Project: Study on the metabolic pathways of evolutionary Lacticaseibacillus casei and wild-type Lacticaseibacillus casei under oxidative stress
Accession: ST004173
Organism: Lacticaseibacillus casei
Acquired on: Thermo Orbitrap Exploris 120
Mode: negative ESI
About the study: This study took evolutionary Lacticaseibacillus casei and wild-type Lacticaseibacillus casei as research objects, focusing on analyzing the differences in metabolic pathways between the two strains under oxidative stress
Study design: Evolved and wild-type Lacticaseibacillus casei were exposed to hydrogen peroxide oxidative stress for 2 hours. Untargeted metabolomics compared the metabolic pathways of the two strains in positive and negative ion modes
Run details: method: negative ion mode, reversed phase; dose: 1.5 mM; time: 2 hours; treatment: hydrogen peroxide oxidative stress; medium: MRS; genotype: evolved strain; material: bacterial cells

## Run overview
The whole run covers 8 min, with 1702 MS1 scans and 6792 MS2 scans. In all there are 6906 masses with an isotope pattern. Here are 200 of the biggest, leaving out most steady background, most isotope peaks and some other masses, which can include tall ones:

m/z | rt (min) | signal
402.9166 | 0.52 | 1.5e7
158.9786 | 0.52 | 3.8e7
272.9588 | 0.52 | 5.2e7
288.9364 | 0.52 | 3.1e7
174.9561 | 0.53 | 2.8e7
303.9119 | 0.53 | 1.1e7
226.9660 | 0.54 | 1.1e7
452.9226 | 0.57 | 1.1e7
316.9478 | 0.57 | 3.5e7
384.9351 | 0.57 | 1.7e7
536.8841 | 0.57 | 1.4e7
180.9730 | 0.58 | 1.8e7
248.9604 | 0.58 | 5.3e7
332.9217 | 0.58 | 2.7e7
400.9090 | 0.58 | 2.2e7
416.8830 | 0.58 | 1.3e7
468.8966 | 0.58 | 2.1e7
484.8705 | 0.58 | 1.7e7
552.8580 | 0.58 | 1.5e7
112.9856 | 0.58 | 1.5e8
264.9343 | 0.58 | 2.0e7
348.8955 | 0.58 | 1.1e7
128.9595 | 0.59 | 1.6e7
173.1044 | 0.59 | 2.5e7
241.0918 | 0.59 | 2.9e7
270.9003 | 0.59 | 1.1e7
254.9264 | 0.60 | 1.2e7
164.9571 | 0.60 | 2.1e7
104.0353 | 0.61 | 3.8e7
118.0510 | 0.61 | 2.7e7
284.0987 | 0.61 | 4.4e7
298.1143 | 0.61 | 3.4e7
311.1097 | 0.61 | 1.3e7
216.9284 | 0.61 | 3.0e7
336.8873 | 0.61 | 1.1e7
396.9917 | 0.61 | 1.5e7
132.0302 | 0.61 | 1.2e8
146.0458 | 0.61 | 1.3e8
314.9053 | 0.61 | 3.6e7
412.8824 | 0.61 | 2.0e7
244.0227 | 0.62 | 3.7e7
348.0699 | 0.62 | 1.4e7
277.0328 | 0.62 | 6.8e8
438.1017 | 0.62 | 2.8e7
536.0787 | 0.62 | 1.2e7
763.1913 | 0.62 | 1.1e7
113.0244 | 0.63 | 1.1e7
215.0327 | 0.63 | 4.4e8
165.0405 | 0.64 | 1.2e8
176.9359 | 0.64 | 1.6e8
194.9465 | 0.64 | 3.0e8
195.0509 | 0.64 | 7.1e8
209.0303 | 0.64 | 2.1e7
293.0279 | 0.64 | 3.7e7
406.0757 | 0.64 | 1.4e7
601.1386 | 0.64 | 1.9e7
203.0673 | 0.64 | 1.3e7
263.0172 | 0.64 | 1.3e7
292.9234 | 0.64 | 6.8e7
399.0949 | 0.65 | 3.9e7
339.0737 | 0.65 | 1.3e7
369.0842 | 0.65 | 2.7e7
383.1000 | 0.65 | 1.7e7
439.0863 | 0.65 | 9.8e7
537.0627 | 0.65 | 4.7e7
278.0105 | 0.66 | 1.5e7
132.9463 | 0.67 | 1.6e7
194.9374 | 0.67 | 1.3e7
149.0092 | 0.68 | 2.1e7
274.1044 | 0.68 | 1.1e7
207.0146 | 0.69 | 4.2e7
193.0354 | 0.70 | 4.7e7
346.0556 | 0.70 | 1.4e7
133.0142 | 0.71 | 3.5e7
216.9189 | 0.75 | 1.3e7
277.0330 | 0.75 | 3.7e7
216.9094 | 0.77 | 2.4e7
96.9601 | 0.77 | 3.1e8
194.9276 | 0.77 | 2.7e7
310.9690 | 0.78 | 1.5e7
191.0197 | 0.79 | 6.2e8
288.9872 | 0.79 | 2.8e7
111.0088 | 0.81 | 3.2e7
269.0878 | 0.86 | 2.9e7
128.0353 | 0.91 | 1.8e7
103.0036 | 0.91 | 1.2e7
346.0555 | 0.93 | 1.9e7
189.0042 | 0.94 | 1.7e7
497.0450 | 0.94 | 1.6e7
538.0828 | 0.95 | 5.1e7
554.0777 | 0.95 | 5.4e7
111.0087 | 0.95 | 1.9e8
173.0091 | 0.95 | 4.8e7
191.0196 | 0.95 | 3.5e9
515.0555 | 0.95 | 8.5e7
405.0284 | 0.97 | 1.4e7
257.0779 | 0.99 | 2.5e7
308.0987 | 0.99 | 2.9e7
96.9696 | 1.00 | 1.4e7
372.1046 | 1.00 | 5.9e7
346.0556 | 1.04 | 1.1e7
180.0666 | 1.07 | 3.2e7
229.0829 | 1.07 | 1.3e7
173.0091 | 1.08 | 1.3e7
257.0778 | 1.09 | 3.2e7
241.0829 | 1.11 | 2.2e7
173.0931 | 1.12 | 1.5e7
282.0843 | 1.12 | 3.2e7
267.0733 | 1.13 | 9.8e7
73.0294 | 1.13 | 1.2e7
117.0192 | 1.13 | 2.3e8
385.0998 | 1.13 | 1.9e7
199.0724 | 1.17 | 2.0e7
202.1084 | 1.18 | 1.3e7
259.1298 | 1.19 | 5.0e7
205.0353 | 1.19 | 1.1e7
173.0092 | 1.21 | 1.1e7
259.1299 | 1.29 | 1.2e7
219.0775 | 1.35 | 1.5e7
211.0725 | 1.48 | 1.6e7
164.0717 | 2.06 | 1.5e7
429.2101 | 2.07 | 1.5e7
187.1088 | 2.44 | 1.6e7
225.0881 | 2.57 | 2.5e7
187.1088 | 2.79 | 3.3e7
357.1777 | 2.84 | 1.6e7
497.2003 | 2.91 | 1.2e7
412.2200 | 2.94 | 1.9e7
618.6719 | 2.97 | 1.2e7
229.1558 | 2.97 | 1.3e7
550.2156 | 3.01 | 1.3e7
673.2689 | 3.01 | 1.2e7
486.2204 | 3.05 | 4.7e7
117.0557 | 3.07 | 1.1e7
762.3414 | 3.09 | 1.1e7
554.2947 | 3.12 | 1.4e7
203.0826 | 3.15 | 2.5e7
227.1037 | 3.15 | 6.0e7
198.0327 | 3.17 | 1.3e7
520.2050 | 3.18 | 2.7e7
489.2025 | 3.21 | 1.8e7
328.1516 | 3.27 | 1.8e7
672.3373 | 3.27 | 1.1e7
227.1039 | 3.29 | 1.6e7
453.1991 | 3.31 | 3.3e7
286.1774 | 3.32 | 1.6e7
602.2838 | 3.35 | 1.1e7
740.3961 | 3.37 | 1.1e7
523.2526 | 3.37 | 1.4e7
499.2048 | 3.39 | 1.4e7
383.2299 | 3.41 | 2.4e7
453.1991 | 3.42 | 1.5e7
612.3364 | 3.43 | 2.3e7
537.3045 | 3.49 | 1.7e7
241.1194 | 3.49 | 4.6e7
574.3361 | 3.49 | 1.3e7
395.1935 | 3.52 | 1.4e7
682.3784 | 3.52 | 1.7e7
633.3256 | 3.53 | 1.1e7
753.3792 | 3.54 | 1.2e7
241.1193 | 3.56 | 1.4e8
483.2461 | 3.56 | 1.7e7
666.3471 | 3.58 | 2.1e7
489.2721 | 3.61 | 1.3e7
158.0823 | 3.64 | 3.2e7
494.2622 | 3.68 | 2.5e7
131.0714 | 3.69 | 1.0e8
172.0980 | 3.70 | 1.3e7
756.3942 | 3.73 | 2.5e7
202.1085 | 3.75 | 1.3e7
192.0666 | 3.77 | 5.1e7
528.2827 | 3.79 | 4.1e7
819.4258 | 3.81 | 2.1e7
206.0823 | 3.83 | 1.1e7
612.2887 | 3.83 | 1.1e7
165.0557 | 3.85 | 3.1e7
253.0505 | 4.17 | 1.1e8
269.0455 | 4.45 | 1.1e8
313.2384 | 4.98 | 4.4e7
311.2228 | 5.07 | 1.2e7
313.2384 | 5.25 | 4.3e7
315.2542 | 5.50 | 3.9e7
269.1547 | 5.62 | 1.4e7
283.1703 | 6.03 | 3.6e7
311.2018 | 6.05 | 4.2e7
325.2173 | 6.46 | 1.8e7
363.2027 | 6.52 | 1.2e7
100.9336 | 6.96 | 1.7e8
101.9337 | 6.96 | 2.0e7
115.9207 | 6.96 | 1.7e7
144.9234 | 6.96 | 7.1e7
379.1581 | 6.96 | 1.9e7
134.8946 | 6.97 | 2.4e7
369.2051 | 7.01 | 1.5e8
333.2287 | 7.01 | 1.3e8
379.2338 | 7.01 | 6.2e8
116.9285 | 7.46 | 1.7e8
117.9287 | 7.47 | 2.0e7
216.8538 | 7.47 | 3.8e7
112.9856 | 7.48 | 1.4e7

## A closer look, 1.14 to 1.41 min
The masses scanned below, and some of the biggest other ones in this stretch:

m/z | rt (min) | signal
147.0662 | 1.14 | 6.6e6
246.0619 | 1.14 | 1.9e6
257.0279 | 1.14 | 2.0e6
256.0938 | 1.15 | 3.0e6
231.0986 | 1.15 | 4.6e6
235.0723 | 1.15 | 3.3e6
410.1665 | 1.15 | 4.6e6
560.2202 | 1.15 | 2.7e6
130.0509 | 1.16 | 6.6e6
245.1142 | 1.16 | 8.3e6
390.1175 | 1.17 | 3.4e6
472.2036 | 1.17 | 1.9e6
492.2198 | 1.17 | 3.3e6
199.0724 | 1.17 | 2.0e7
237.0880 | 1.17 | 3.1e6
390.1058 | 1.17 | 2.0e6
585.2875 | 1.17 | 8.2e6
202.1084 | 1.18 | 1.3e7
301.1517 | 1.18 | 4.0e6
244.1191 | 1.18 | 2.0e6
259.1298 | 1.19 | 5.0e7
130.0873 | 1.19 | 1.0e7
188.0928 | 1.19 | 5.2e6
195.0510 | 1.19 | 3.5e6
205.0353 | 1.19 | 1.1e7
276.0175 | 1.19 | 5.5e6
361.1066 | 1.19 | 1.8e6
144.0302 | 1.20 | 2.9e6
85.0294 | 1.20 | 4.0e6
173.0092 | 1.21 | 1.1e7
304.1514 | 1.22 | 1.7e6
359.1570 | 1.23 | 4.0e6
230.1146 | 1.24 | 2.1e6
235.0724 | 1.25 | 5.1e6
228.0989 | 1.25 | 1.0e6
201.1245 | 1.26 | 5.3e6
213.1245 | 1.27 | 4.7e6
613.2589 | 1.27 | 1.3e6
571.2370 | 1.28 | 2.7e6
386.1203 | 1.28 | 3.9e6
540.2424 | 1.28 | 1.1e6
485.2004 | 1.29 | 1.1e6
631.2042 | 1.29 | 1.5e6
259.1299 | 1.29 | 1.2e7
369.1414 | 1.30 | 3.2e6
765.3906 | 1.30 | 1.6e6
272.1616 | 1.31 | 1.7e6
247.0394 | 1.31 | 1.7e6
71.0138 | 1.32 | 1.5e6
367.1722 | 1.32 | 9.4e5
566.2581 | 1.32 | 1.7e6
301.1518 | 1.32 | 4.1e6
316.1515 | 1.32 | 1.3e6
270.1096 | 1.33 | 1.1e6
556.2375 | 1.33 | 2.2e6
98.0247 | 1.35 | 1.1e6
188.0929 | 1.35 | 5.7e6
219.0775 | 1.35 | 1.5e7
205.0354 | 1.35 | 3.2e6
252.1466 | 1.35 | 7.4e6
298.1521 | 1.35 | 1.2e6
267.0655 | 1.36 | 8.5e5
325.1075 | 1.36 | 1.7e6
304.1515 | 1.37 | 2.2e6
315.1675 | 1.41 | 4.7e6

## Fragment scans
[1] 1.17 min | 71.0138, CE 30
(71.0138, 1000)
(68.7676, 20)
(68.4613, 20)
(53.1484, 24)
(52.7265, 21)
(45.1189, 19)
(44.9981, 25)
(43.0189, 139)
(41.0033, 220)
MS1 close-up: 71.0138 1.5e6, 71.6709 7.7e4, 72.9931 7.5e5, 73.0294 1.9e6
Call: Ion C3H3O2-, likely [M-H]- of C3H4O2; structure open.
Chance of each structure for C3H4O2 [M-H]-:
Acrylic acid, C=CC(=O)O (36%)
not listed (64%)
Annotated peaks:
41.0033 C2HO- loss of CH2O
43.0189 C2H3O- loss of CO
44.9981 CHO2- loss of C2H2
71.0138 C3H3O2- (precursor)

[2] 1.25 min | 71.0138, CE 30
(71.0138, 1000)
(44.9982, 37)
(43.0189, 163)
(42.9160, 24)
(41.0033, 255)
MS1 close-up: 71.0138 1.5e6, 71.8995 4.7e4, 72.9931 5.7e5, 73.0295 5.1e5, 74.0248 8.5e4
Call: Ion formula C3H3O2-; adduct and structure open. May be an in-source fragment.
Annotated peaks:
41.0033 C2HO- loss of CH2O
43.0189 C2H3O- loss of CO
44.9982 CHO2- loss of C2H2
71.0138 C3H3O2- (precursor)

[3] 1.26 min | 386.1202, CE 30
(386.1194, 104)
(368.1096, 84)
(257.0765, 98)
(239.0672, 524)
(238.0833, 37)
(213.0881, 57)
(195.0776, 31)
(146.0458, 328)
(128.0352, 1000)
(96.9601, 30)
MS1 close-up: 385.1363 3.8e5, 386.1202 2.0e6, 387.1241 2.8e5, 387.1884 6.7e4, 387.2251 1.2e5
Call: Ion formula C15H20N3O9-; adduct and structure open.
Annotated peaks:
128.0352 C5H6NO3-
146.0458 C5H8NO4-
213.0881 C9H13N2O4- loss of C6H7NO5
239.0672 C10H11N2O5- loss of C5H9NO4
368.1096 C15H18N3O8- loss of H2O
386.1194 C15H20N3O9- (precursor)

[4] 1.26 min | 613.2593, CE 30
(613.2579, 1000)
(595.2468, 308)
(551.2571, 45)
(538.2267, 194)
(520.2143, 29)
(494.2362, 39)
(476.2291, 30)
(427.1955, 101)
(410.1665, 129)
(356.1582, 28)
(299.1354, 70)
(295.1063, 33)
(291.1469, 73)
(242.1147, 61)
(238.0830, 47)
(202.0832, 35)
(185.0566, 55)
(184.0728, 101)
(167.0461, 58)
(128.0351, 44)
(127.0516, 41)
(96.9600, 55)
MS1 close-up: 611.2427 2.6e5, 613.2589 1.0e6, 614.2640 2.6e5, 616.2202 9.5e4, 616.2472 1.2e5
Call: Ion C24H37N8O11-, likely [M-H]- of C24H38N8O11; structure open. Likely class: Polypeptides.
Annotated peaks:
127.0516 C5H7N2O2-
128.0351 C5H6NO3-
167.0461 C7H7N2O3-
184.0728 C7H10N3O3-
185.0566 C7H9N2O4-
202.0832 C7H12N3O4-
238.0830 C10H12N3O4-
242.1147 C10H16N3O4-
291.1469 C14H19N4O3-
295.1063 C13H11N8O-
356.1582 C14H22N5O6-
410.1665 C16H28NO11-
427.1955 C17H27N6O7- loss of C7H10N2O4
538.2267 C22H32N7O9- loss of C2H5NO2
551.2571 C23H35N8O8- loss of CH2O3
595.2468 C24H35N8O10- loss of H2O
613.2579 C24H37N8O11- (precursor)

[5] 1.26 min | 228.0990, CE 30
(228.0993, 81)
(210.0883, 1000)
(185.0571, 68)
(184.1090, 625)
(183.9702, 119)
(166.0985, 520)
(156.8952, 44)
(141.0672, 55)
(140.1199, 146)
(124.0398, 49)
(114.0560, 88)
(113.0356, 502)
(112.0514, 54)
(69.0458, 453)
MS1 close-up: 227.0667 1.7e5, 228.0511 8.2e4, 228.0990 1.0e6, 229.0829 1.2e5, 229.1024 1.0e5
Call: Ion C9H14N3O4-, likely [M-H]- of C9H15N3O4; structure open.
Annotated peaks:
69.0458 C3H5N2- loss of C6H9NO4
112.0514 C4H6N3O- loss of C5H8O3
113.0356 C4H5N2O2- loss of C5H9NO2
114.0560 C5H8NO2- loss of C4H6N2O2
124.0398 C6H6NO2- loss of C3H8N2O2
140.1199 C7H14N3- loss of C2O4
141.0672 C6H9N2O2- loss of C3H5NO2
166.0985 C8H12N3O- loss of CH2O3
184.1090 C8H14N3O2- loss of CO2
185.0571 C7H9N2O4- loss of C2H5N
210.0883 C9H12N3O3- loss of H2O
228.0993 C9H14N3O4- (precursor)

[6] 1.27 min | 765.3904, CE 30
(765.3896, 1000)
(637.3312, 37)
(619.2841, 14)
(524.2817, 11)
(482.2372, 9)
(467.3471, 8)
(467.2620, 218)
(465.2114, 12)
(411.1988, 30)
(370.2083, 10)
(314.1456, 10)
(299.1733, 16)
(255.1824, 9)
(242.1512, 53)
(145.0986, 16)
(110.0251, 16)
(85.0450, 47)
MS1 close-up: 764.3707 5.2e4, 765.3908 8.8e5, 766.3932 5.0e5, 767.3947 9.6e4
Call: Ion C33H53N10O11-, likely [M-H]- of C33H54N10O11; structure open.
Annotated peaks:
110.0251 C5H4NO2-
145.0986 C6H13N2O2-
242.1512 C11H20N3O3-
255.1824 C12H23N4O2-
314.1456 C11H24NO9-
370.2083 C15H32NO9-
524.2817 C22H42N3O11-
619.2841 C27H39N8O9- loss of C6H14N2O2
637.3312 C28H45N8O9- loss of C5H8N2O2
765.3896 C33H53N10O11- (precursor)

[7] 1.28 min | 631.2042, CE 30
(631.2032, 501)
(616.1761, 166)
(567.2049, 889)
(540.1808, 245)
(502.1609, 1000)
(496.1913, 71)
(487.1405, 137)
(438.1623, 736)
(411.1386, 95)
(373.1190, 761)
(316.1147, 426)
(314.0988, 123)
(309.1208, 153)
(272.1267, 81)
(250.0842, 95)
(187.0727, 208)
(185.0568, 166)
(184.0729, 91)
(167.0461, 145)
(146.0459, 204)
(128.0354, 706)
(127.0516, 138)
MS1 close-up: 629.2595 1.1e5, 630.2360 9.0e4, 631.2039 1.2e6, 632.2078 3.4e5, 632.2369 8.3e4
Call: Ion C24H35N6O12S-, likely [M-H]- of C24H36N6O12S; structure open.
Chance of each structure for C24H36N6O12S [M-H]-:
CS(=O)CCC(NC(=O)CNC(=O)C1CCC(=O)N1)C(=O)N1CC(O)CC1C(=O)NCC(=O)NC(CCC(=O)O)C(=O)O (in silico) (14%)
not listed (86%)
Annotated peaks:
127.0516 C5H7N2O2-
128.0354 C5H6NO3-
146.0459 C5H8NO4-
167.0461 C7H7N2O3-
184.0729 C7H10N3O3-
185.0568 C7H9N2O4-
187.0727 C7H11N2O4-
250.0842 C11H12N3O4-
309.1208 C13H17N4O5-
314.0988 C12H16N3O7-
316.1147 C12H18N3O7-
411.1386 C22H23N2O4S-
502.1609 C19H28N5O9S- loss of C5H7NO3
540.1808 C21H28N6O11-•
567.2049 C23H31N6O11- loss of CH4OS
631.2032 C24H35N6O12S- (precursor)

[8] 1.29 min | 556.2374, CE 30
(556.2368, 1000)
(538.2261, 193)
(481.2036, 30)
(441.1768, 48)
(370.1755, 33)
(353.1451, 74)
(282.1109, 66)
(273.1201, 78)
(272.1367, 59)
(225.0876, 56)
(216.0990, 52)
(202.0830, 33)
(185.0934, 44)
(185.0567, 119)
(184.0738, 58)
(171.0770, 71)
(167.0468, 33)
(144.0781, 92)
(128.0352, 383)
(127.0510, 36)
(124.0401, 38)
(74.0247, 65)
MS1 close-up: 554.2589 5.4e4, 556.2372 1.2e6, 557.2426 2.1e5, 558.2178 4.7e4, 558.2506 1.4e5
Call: Ion C22H34N7O10-, likely [M-H]- of C22H35N7O10; structure open.
Annotated peaks:
74.0247 C2H4NO2-
124.0401 C6H6NO2-
127.0510 C5H7N2O2-
128.0352 C5H6NO3-
144.0781 C5H10N3O2-
167.0468 C7H7N2O3-
171.0770 C7H11N2O3-
184.0738 C9H12O4-•
185.0567 C7H9N2O4-
185.0934 C8H13N2O3-
202.0830 C7H12N3O4-
216.0990 C8H14N3O4-
225.0876 C10H13N2O4-
272.1367 C10H18N5O4-
273.1201 C10H17N4O5-
282.1109 C13H12N7O-
353.1451 C14H25O10-
538.2261 C22H32N7O9- loss of H2O
556.2368 C22H34N7O10- (precursor)

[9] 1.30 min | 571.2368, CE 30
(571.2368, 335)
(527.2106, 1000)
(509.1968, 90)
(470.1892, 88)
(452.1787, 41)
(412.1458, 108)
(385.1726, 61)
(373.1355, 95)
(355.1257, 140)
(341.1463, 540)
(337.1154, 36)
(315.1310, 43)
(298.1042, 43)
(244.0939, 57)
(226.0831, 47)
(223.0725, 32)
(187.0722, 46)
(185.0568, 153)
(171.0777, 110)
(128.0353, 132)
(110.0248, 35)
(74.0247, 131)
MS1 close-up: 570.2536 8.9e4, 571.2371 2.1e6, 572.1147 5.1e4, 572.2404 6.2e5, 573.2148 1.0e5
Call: Ion C23H35N6O11-, likely [M-H]- of C23H36N6O11; structure open.
Annotated peaks:
74.0247 C2H4NO2-
128.0353 C5H6NO3-
171.0777 C7H11N2O3-
185.0568 C7H9N2O4-
187.0722 C7H11N2O4-
226.0831 C9H12N3O4-
244.0939 C9H14N3O5-
298.1042 C12H16N3O6-
315.1310 C12H19N4O6-
355.1257 C14H19N4O7-
373.1355 C14H21N4O8- loss of C9H14N2O3
412.1458 C13H24N4O11-•
452.1787 C19H26N5O8- loss of C4H9NO3
470.1892 C19H28N5O9- loss of C4H7NO2
527.2106 C21H31N6O10- loss of C2H4O
571.2368 C23H35N6O11- (precursor)

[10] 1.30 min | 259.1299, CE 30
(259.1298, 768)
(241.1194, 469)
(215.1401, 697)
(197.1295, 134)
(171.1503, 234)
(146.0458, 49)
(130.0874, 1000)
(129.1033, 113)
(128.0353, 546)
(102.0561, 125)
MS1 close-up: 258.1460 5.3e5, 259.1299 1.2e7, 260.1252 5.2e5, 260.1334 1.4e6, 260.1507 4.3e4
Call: Tentatively Leu-Glu, CC(C)CC(N)C(=O)NC(CCC(=O)O)C(=O)O or a related isomer (C11H20N2O5, [M-H]-).
Chance of each structure for C11H20N2O5 [M-H]-:
Leu-Glu, CC(C)CC(N)C(=O)NC(CCC(=O)O)C(=O)O (10%)
Isoleucylglutamate, CCC(C)C(N)C(=O)NC(CCC(=O)O)C(=O)O (7%)
not listed (83%)
Annotated peaks:
102.0561 C4H8NO2- loss of C7H11NO3
128.0353 C5H6NO3- loss of C6H13NO2
129.1033 C6H13N2O- loss of C5H6O4
130.0874 C6H12NO2- loss of C5H7NO3
146.0458 C5H8NO4- loss of C6H11NO
171.1503 C9H19N2O- loss of C2O4
197.1295 C10H17N2O2- loss of CH2O3
215.1401 C10H19N2O3- loss of CO2
241.1194 C11H17N2O4- loss of H2O
259.1298 C11H19N2O5- (precursor)

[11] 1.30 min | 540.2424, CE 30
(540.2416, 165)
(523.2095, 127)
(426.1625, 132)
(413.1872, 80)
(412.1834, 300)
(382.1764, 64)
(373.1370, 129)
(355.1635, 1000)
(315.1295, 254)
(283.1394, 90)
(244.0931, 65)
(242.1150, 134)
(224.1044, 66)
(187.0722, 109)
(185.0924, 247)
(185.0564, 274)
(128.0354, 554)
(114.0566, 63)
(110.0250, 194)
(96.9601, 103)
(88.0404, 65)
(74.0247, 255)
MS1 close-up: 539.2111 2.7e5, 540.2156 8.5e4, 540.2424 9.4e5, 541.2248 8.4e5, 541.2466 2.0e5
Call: Low-mass fragments fit 128.0354 C5H6NO3-, 110.0250 C5H4NO2-, 88.0404 C3H6NO2-, 74.0247 C2H4NO2-. Possible markers: 74.0247 (glycinate). Formula: undetermined. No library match.

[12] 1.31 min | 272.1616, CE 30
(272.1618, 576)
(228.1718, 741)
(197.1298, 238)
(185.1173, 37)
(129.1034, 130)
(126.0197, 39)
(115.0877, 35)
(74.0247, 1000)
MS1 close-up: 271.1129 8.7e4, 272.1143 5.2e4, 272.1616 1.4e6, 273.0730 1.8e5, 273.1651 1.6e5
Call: Ion formula C12H22N3O4-; adduct and structure open.
Annotated peaks:
74.0247 C2H4NO2- loss of C10H18N2O2
129.1034 C6H13N2O- loss of C6H9NO3
197.1298 C10H17N2O2- loss of C2H5NO2
228.1718 C11H22N3O2- loss of CO2
272.1618 C12H22N3O4- (precursor)

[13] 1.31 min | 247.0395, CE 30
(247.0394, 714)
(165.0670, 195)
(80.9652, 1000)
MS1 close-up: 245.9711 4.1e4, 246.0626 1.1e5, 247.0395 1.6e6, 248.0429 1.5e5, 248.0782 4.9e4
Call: Ion C8H11N2O5S-, likely [M-H]- of C8H12N2O5S; structure open.
Annotated peaks:
80.9652 HO3S- loss of C8H10N2O2
165.0670 C8H9N2O2- loss of H2O3S
247.0394 C8H11N2O5S- (precursor)

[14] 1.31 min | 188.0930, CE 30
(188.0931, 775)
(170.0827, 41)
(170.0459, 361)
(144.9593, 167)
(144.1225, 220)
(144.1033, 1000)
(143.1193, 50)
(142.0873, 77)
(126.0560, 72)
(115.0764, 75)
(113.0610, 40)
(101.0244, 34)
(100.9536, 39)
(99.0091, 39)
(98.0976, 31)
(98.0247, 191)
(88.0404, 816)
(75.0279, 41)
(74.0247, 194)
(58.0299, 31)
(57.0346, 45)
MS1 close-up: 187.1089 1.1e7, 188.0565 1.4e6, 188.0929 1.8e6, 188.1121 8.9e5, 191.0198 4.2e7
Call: Ion formula C8H14NO4-; adduct and structure open.
Annotated peaks:
57.0346 C3H5O- loss of C5H9NO3
74.0247 C2H4NO2- loss of C6H10O2
88.0404 C3H6NO2- loss of C5H8O2
98.0247 C4H4NO2- loss of C4H10O2
113.0610 C6H9O2- loss of C2H5NO2
115.0764 C6H11O2- loss of C2H3NO2
126.0560 C6H8NO2- loss of C2H6O2
142.0873 C7H12NO2- loss of CH2O2
144.1033 C7H14NO2- loss of CO2
170.0827 C8H12NO3- loss of H2O
188.0931 C8H14NO4- (precursor)

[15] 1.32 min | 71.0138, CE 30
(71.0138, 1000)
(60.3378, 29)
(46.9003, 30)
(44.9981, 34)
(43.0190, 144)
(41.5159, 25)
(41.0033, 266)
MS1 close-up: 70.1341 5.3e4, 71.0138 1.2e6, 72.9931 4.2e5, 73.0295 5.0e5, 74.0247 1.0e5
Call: Ion C3H3O2-, likely [M-H]- of C3H4O2; structure open.
Chance of each structure for C3H4O2 [M-H]-:
Acrylic acid, C=CC(=O)O (36%)
not listed (64%)
Annotated peaks:
41.0033 C2HO- loss of CH2O
43.0190 C2H3O- loss of CO
44.9981 CHO2- loss of C2H2
71.0138 C3H3O2- (precursor)

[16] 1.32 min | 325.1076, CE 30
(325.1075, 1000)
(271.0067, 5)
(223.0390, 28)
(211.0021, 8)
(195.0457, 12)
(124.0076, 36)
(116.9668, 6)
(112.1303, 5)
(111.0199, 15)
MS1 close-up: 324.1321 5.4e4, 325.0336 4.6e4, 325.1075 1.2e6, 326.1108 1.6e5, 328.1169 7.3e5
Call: Likely CC(C)(CO)C(O)C(=O)NCCC(=O)NCCS(=O)(=O)O (C11H22N2O7S, [M-H]-).
Chance of each structure for C11H22N2O7S [M-H]-:
CC(C)(CO)C(O)C(=O)NCCC(=O)NCCS(=O)(=O)O (77%)
not listed (23%)
Annotated peaks:
111.0199 C4H3N2O2-
124.0076 C2H6NO3S- taurine
211.0021 C4H7N2O6S- loss of C7H14O
223.0390 C6H11N2O5S- (*C(=O)NCCC(=O)NCCS(=O)(=O)O)
325.1075 C11H21N2O7S- (precursor)

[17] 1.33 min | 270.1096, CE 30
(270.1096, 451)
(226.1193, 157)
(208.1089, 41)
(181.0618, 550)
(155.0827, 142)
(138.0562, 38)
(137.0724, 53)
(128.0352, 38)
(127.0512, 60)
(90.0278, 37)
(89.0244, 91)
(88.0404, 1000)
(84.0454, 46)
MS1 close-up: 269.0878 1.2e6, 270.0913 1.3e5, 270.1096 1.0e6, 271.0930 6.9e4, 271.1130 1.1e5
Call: Ion formula C11H16N3O5-; adduct and structure open.
Annotated peaks:
84.0454 C4H6NO- loss of C7H10N2O4
88.0404 C3H6NO2- loss of C8H10N2O3
89.0244 C3H5O3- loss of C8H11N3O2
127.0512 C5H7N2O2- loss of C6H9NO3
137.0724 C7H9N2O- loss of C4H7NO4
155.0827 C7H11N2O2- loss of C4H5NO3
181.0618 C8H9N2O3- loss of C3H7NO2
208.1089 C10H14N3O2- loss of CH2O3
226.1193 C10H16N3O3- loss of CO2
270.1096 C11H16N3O5- (precursor)

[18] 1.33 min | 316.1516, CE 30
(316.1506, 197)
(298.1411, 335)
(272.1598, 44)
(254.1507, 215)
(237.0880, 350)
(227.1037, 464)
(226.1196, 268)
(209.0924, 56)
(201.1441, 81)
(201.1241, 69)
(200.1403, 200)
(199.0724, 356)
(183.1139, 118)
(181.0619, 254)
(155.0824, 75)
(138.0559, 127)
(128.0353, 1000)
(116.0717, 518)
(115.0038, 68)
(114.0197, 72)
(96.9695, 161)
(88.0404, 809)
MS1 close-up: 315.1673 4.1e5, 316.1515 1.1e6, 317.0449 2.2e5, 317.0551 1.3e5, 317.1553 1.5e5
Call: Tentatively Val-Glu-Ala, CC(NC(=O)C(CCC(=O)O)NC(=O)C(N)C(C)C)C(=O)O or a related isomer (C13H23N3O6, [M-H]-).
Chance of each structure for C13H23N3O6 [M-H]-:
Val-Glu-Ala, CC(NC(=O)C(CCC(=O)O)NC(=O)C(N)C(C)C)C(=O)O (37%)
not listed (63%)
Annotated peaks:
88.0404 C3H6NO2-
114.0197 C4H4NO3-
115.0038 C4H3O4-
116.0717 C5H10NO2-
128.0353 C5H6NO3- loss of C8H16N2O3
138.0559 C7H8NO2- loss of C6H14N2O4
155.0824 C7H11N2O2- loss of C6H11NO4
181.0619 C8H9N2O3- loss of C5H13NO3
183.1139 C9H15N2O2- loss of C4H7NO4
199.0724 C8H11N2O4- loss of C5H11NO2
200.1403 C9H18N3O2- loss of C4H4O4
201.1241 C9H17N2O3- loss of C4H5NO3
209.0924 C10H13N2O3- loss of C3H9NO3
226.1196 C10H16N3O3- loss of C3H6O3
227.1037 C10H15N2O4- loss of C3H7NO2
237.0880 C11H13N2O4-
254.1507 C12H20N3O3- loss of CH2O3
298.1411 C13H20N3O5- loss of H2O
316.1506 C13H22N3O6- (precursor)

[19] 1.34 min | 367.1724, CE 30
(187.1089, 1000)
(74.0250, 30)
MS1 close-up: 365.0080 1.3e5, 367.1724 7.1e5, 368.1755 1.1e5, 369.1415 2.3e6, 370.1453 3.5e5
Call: Best ion formula, uncertain: C14H27N2O9-. Another ion of the same compound would help confirm this.
Annotated peaks:
187.1089 C8H15N2O3- loss of C6H12O6

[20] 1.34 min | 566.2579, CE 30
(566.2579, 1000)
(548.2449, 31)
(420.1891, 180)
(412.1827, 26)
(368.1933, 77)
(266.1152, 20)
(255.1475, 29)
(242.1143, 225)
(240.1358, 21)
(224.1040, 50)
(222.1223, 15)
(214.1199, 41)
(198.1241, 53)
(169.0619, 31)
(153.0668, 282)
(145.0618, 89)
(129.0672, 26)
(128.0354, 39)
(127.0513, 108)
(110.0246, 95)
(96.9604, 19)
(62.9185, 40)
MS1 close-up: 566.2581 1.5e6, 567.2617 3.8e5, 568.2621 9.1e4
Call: Ion C24H36N7O9-, likely [M-H]- of C24H37N7O9; structure open.
Annotated peaks:
110.0246 C5H4NO2-
127.0513 C5H7N2O2-
128.0354 C5H6NO3-
129.0672 C5H9N2O2-
145.0618 C5H9N2O3-
153.0668 C7H9N2O2-
169.0619 C7H9N2O3-
198.1241 C9H16N3O2-
214.1199 C9H16N3O3-
224.1040 C10H14N3O3-
240.1358 C11H18N3O3-
242.1143 C10H16N3O4-
255.1475 C13H21NO4-•
412.1827 C17H26N5O7- loss of C7H10N2O2
420.1891 C19H26N5O6- loss of C5H10N2O3
566.2579 C24H36N7O9- (precursor)

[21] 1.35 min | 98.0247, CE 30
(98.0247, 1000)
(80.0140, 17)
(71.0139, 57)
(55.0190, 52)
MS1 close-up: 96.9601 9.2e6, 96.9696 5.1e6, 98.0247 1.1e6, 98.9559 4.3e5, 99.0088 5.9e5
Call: Ion C4H4NO2-, likely [M-H]- of C4H5NO2; structure open.
Annotated peaks:
55.0190 C3H3O- loss of HNCO
71.0139 C3H3O2- loss of HCN
80.0140 C4H2NO- loss of H2O
98.0247 C4H4NO2- (precursor)

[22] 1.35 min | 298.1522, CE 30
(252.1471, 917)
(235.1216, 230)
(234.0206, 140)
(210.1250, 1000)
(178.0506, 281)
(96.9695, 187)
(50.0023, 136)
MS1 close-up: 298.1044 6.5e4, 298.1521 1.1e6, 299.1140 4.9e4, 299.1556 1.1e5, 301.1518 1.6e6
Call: Ion formula C12H20N5O4-; adduct and structure open.
Annotated peaks:
178.0506 C9H8NO3- loss of C3H12N4O
210.1250 C10H16N3O2- loss of C2H4N2O2
252.1471 C11H18N5O2- loss of CH2O2

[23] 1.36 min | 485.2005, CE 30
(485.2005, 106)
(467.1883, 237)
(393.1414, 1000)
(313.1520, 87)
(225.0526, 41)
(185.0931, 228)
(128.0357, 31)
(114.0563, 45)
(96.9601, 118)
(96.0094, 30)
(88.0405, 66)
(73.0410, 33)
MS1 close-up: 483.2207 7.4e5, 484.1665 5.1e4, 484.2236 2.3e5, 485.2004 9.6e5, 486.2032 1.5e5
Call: Low-mass fragments fit 88.0405 C3H6NO2-. Formula: undetermined. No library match.

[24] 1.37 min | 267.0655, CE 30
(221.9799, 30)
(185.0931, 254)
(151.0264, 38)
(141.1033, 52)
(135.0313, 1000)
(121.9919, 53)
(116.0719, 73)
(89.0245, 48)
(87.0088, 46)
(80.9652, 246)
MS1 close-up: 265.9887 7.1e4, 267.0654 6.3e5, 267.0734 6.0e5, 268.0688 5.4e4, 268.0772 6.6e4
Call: Low-mass fragments fit 141.1033 C7H13N2O-, 135.0313 C5H3N4O-, 116.0719 C5H10NO2-. Formula candidates: C10H12N4O3P-, score 0.26. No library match.

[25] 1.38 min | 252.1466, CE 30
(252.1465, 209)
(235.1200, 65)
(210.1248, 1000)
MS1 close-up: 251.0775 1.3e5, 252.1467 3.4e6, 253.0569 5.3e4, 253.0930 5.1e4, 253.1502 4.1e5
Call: Ion formula C11H18N5O2-; adduct and structure open. Likely class: Carboxylic acids and derivatives.
Annotated peaks:
210.1248 C10H16N3O2- loss of CH2N2
235.1200 C11H15N4O2- loss of NH3
252.1465 C11H18N5O2- (precursor)

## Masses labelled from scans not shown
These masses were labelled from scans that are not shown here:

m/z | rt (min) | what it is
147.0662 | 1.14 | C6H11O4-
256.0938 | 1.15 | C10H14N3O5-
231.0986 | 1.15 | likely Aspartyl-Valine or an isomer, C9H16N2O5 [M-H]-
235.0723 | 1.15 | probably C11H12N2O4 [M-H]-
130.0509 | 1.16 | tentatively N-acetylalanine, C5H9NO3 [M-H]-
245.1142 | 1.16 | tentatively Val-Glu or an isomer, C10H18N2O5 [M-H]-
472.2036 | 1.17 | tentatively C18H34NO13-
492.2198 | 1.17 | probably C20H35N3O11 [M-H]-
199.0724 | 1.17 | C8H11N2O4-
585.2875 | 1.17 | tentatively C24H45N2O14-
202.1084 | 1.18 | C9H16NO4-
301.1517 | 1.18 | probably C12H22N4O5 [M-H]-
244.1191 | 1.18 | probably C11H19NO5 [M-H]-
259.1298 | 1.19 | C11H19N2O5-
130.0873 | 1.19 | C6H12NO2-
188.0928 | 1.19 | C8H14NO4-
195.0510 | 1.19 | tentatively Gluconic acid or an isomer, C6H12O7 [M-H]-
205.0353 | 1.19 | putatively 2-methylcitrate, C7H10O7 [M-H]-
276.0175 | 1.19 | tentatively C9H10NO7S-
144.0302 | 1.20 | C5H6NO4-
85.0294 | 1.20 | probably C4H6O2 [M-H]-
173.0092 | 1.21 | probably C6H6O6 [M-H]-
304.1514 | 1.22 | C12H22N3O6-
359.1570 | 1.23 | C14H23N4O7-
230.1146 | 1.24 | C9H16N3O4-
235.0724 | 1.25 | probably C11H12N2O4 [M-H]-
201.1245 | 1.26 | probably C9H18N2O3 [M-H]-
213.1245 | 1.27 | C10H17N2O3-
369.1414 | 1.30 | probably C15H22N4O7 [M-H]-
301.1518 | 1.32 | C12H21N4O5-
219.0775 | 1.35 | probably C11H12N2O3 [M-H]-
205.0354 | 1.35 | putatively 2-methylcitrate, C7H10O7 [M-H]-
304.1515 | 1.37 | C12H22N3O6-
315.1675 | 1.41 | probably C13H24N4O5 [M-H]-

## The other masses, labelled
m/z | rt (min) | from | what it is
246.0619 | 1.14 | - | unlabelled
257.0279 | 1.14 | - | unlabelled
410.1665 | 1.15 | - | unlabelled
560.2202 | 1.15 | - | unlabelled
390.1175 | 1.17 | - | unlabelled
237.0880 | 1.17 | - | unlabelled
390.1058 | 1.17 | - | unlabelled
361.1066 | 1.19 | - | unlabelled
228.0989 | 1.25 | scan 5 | probably C9H15N3O4 [M-H]-
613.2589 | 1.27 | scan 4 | probably C24H38N8O11 [M-H]-
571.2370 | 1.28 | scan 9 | probably C23H36N6O11 [M-H]-
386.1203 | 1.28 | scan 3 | C15H20N3O9-
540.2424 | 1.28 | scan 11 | unlabelled
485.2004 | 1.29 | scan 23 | unlabelled
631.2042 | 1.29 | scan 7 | probably C24H36N6O12S [M-H]-
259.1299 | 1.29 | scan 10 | tentatively Leu-Glu or an isomer, C11H20N2O5 [M-H]-
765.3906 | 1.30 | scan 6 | probably C33H54N10O11 [M-H]-
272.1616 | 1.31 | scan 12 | C12H22N3O4-
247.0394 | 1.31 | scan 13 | probably C8H12N2O5S [M-H]-
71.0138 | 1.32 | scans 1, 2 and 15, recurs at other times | probably C3H4O2 [M-H]- (perhaps background, or a peak's tail)
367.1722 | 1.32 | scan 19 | tentatively C14H27N2O9-
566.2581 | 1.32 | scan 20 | probably C24H37N7O9 [M-H]-
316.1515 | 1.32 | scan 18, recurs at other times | tentatively Val-Glu-Ala or an isomer, C13H23N3O6 [M-H]- (perhaps background, or a peak's tail)
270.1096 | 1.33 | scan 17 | C11H16N3O5-
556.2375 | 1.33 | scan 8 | probably C22H35N7O10 [M-H]-
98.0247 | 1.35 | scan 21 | probably C4H5NO2 [M-H]-
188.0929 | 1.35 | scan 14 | C8H14NO4-
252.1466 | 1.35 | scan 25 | C11H18N5O2-
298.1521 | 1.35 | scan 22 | C12H20N5O4-
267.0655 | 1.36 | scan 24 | unlabelled
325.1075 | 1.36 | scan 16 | likely CC(C)(CO)C(O)C(=O)NCCC(=O)NCCS(=O)(=O)O, C11H22N2O7S [M-H]-